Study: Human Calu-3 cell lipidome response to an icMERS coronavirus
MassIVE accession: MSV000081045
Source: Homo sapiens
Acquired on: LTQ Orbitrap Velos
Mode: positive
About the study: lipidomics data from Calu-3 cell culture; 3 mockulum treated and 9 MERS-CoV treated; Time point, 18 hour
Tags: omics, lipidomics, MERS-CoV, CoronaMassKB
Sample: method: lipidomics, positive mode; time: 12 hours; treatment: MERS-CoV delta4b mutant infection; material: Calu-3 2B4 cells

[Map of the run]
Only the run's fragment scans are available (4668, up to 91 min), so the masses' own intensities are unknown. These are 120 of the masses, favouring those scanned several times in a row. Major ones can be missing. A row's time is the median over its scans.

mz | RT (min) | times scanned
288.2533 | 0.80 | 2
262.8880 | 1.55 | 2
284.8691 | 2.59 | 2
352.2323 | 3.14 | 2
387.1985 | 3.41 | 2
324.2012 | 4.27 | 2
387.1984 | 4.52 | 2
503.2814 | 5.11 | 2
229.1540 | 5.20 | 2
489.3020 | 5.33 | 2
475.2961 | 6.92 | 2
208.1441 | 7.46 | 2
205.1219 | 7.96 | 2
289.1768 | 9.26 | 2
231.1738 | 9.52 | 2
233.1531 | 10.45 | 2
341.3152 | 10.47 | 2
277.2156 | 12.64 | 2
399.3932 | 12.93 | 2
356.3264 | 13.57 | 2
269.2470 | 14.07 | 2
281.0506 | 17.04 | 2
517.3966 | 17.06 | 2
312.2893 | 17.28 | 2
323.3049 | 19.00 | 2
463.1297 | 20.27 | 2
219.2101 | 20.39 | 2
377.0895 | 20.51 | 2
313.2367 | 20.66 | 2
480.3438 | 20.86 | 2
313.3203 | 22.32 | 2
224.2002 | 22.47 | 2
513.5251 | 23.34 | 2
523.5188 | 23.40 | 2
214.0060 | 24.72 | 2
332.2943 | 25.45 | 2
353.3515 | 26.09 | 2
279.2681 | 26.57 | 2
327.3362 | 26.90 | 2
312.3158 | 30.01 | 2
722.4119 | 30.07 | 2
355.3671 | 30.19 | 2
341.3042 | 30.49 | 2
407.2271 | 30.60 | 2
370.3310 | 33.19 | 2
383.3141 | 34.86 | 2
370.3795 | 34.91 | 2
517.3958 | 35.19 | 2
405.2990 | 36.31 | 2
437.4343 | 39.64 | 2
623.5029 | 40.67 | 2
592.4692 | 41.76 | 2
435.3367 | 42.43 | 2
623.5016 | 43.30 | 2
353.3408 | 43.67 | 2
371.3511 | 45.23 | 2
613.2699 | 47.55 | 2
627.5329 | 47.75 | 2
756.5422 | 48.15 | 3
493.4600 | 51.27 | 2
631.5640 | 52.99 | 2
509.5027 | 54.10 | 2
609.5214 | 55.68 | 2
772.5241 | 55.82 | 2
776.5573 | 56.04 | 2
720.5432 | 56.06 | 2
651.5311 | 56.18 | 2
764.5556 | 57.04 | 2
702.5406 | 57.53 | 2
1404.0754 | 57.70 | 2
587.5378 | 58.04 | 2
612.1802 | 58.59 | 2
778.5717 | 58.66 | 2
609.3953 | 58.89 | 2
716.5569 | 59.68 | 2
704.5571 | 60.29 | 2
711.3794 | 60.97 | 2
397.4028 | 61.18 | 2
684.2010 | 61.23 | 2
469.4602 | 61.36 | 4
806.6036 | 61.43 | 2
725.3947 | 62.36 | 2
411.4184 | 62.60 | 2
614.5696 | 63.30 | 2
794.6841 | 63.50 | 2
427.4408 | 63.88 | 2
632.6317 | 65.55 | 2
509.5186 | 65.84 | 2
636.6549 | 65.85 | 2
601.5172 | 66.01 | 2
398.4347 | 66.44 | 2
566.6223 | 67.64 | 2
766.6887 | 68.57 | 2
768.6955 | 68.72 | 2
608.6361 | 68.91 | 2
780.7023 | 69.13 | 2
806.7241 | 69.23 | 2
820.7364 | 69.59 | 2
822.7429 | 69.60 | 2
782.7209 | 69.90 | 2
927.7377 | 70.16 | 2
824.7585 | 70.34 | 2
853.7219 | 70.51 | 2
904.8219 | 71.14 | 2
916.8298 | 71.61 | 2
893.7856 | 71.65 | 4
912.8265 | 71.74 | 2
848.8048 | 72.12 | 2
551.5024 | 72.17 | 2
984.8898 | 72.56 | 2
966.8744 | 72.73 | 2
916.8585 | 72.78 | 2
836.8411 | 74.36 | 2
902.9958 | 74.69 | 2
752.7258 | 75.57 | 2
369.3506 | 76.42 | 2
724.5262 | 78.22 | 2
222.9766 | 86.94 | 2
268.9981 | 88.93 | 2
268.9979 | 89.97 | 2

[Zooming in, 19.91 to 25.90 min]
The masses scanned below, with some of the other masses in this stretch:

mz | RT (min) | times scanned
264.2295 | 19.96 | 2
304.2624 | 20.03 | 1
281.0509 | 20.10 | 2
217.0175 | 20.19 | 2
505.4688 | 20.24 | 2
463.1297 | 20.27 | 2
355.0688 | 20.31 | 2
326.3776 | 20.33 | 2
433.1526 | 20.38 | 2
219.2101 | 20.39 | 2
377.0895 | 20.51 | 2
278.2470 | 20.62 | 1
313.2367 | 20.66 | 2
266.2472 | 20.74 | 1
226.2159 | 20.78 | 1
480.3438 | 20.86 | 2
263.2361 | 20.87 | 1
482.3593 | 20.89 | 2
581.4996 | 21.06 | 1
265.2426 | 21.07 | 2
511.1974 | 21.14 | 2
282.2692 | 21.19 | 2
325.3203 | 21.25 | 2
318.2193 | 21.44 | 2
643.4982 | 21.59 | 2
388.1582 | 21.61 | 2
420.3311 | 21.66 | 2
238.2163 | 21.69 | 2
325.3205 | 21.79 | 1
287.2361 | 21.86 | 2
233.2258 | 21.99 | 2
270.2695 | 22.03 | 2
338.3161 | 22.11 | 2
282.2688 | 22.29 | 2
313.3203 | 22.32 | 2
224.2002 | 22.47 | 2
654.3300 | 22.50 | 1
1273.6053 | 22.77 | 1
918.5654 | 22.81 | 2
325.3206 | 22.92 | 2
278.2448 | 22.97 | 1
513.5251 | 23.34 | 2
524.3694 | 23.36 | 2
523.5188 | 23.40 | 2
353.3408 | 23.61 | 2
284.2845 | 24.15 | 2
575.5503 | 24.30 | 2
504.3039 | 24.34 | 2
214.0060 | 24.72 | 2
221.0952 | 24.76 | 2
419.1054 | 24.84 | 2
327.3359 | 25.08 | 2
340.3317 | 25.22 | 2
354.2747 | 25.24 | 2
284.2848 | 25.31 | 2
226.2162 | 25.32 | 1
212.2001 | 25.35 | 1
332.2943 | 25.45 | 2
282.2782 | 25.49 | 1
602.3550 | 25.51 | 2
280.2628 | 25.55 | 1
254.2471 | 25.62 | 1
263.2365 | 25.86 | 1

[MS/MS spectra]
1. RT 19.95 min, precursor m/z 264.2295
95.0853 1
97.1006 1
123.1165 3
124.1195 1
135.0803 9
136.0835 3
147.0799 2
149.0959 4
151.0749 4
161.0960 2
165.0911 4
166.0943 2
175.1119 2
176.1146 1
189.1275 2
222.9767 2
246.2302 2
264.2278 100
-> Low-mass fragments fit 97.1006 C7H13+.

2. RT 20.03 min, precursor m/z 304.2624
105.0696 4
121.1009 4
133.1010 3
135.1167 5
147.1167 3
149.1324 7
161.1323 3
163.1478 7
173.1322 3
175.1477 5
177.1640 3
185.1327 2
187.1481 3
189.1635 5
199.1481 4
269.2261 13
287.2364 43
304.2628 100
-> Composition C20H34NO+; not identified further. Class: Fatty Acyls.

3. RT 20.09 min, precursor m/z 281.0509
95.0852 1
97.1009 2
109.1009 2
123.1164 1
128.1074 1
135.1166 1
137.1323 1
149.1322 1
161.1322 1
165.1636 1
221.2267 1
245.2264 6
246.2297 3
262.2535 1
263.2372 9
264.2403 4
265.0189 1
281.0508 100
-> Unknown.

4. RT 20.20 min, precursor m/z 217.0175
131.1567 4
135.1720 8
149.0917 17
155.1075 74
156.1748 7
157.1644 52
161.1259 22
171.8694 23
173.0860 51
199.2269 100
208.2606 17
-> Unassigned.

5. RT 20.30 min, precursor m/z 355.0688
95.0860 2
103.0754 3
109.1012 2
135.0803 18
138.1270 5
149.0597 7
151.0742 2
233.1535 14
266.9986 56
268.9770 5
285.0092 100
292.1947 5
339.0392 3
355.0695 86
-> Reads as siloxane background ion.

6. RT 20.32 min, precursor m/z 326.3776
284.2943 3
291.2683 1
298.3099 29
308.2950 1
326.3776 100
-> Tentative composition C22H48N+. A better scan would help confirm this.

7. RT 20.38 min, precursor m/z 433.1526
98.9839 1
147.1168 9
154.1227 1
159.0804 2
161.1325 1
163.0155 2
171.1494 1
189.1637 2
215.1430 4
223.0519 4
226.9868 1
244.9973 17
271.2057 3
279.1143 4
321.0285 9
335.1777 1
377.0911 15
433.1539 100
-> Candidate ion formulas, none certain: C24H27NaO4P+, score 0.15. Mass differences fit C4H8 to 377.0911. Low-mass fragments fit 171.1494 C9H19N2O+, 161.1325 C12H17+, 154.1227 C9H16NO+, 147.1168 C11H15+.

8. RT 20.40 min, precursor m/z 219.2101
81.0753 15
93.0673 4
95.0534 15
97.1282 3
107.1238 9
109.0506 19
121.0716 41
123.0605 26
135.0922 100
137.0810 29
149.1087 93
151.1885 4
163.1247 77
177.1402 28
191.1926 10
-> Composition C16H27+; not identified further. A better scan would help confirm this. Some main peaks are unassigned, so the spectrum may be mixed.

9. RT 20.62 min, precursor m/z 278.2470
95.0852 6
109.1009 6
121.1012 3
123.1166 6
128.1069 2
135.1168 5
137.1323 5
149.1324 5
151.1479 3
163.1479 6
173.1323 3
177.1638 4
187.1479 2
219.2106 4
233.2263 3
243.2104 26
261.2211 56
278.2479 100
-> Composition C18H32NO+; not identified further.

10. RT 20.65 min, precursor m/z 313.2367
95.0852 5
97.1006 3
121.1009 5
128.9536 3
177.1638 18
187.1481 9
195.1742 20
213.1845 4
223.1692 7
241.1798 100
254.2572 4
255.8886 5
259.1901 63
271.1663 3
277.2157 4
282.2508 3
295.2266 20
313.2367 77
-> Tentative composition C18H33O4+.
Ranked candidates for C18H32O4 [M+H]+: 0.38 1,6-dioxacycloicosane-7,20-dione, O=C1CCCCCCCCCCCCC(=O)OCCCCO1 | 0.62 other

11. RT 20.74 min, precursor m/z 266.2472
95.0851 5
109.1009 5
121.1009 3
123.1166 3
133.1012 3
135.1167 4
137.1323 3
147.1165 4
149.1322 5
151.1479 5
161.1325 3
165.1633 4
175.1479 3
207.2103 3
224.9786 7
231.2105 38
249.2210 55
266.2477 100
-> Composition C17H32NO+; not identified further.

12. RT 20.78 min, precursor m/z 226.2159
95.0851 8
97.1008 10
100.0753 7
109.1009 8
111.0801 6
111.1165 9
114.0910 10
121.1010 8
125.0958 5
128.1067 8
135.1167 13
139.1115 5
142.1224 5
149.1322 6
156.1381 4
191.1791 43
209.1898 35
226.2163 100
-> Composition C14H28NO+; not identified further. Class: Fatty Acyls.

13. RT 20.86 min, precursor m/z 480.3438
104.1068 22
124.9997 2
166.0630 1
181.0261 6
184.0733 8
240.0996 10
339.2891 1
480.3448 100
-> Composition C24H51NO6P+; not identified further. Class: Glycerophospholipids.

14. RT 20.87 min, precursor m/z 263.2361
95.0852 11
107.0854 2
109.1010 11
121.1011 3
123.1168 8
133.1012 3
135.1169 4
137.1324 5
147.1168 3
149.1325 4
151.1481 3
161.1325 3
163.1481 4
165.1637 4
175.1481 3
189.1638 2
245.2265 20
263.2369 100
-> Composition C18H31O+; not identified further. Class: Fatty Acyls.

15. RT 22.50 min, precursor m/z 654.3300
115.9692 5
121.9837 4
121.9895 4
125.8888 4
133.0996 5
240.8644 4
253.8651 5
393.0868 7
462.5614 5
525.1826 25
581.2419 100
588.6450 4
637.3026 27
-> Tentative composition C33H54NO8P2+. The call may need more than this one scan.
Ranked candidates for C33H50O8P2 [M+NH4]+: 0.30 CC(C)(C)c1ccc(OP2(=O)OCC3(CO2)COP(=O)(Oc2ccc(C(C)(C)C)cc2C(C)(C)C)OC3)c(C(C)(C)C)c1 | 0.70 other

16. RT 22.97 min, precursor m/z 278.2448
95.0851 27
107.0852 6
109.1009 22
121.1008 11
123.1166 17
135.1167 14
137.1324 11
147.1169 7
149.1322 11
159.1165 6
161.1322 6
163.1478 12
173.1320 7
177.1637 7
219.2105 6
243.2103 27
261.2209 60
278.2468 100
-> No annotation.

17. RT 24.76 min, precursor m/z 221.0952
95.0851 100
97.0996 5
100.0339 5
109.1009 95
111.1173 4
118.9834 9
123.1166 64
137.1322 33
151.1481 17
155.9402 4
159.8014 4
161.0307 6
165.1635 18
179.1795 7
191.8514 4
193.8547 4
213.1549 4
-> Low-mass fragments fit 137.1322 C10H17+, 123.1166 C9H15+, 109.1009 C8H13+, 95.0851 C7H11+.

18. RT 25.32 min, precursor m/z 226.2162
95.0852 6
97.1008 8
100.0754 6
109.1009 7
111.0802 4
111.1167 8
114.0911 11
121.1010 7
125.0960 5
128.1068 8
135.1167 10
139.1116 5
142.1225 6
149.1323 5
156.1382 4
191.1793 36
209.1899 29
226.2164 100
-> Composition C14H28NO+; not identified further. Class: Fatty Acyls.

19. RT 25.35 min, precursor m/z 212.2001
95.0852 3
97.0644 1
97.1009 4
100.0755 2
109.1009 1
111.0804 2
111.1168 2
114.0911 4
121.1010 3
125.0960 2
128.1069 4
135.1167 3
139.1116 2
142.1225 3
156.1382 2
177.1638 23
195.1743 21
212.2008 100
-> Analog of delta-Tridecalactone (CCCCCCCCC1CCCC(=O)O1); mass difference -0.9840, +HN -O. Formula C13H25NO, [M+H]+. Most simply O replaced by NH (such as acid to amide), position undetermined. The scaffold is a hypothesis.

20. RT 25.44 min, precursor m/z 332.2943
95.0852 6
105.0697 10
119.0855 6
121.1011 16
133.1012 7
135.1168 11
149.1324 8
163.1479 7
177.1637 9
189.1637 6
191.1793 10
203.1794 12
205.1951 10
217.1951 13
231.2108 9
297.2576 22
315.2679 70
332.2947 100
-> Composition C22H38NO+; not identified further.

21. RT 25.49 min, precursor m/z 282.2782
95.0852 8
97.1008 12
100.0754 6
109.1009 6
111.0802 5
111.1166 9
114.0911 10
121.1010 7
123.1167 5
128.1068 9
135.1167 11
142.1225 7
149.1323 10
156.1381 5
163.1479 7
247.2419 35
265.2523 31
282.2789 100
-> C18H35NO, seen as [M+H]+: FA 18:1 amide. Class: fatty acid amide.

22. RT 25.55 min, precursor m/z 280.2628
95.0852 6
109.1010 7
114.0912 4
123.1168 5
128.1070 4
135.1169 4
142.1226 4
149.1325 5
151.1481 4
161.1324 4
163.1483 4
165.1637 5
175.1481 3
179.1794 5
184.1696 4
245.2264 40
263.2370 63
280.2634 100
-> Composition C18H34NO+; not identified further. Class: Fatty Acyls.

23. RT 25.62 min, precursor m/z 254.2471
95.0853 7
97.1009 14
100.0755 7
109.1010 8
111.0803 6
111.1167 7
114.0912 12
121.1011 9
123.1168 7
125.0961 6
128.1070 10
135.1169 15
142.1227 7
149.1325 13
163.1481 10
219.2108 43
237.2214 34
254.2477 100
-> C16H32NO+; most likely C16H31NO as [M+H]+. No structure assigned.

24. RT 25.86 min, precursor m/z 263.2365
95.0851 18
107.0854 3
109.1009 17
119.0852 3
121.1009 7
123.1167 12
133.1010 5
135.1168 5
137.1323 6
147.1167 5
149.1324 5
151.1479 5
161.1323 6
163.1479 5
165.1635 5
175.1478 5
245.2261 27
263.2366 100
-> Composition C18H31O+; not identified further.

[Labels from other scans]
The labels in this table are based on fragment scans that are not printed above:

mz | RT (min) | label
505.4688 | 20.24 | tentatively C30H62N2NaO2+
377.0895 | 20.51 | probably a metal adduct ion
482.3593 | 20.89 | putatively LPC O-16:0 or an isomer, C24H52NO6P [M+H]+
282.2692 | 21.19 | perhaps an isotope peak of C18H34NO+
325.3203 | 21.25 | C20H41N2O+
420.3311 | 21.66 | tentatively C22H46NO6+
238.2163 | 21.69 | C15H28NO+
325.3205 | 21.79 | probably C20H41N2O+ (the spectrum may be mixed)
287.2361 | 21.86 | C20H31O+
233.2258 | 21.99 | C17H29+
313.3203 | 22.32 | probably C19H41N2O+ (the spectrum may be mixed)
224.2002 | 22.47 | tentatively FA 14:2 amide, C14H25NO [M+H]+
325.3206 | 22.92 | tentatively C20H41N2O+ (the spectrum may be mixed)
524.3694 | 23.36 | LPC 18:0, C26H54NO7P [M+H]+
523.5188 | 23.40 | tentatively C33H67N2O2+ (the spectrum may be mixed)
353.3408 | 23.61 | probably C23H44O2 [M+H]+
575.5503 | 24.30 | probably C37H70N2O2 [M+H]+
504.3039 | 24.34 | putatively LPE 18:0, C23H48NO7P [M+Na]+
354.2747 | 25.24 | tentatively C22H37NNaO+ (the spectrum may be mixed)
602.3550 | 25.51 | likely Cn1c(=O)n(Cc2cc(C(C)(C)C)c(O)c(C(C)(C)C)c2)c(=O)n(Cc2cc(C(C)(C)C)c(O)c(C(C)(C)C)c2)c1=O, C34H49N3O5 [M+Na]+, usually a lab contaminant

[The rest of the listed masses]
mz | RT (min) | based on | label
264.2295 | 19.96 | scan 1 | unassigned
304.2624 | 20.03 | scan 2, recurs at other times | C20H34NO+ (perhaps background, or a peak's tail)
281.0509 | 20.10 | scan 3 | unassigned
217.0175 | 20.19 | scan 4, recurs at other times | unassigned (perhaps background, or a peak's tail)
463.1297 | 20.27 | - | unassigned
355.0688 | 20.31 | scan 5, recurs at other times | probably a siloxane background ion (perhaps background, or a peak's tail)
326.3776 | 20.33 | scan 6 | tentatively C22H48N+
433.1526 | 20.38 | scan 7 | unassigned
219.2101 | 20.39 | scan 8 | probably C16H27+ (the spectrum may be mixed)
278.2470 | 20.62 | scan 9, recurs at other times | C18H32NO+ (perhaps background, or a peak's tail)
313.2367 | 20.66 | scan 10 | tentatively C18H33O4+
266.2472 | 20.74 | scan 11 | C17H32NO+
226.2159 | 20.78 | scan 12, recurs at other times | C14H28NO+ (perhaps background, or a peak's tail)
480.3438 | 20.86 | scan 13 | C24H51NO6P+
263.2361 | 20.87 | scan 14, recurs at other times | C18H31O+ (perhaps background, or a peak's tail)
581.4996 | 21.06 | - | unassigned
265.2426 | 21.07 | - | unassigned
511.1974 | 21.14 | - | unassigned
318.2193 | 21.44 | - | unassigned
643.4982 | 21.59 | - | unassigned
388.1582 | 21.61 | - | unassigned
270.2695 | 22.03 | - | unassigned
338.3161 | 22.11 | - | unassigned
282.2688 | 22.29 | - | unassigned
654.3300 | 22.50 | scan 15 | tentatively C33H54NO8P2+
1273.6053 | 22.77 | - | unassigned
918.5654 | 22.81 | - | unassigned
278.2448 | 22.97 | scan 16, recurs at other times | unassigned (perhaps background, or a peak's tail)
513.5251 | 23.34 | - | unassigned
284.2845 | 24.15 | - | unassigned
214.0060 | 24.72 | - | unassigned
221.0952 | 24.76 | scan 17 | unassigned
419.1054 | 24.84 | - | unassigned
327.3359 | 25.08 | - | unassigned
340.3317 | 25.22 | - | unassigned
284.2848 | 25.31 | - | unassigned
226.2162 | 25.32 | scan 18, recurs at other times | C14H28NO+ (perhaps background, or a peak's tail)
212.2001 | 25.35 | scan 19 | probably C13H25NO [M+H]+
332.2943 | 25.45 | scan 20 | C22H38NO+
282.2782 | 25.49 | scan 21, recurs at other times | putatively FA 18:1 amide, C18H35NO [M+H]+, usually a lab contaminant (perhaps background, or a peak's tail)
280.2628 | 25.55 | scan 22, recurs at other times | C18H34NO+ (perhaps background, or a peak's tail)
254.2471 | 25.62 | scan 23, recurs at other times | probably C16H31NO [M+H]+ (perhaps background, or a peak's tail)
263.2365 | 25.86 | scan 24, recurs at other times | C18H31O+ (perhaps background, or a peak's tail)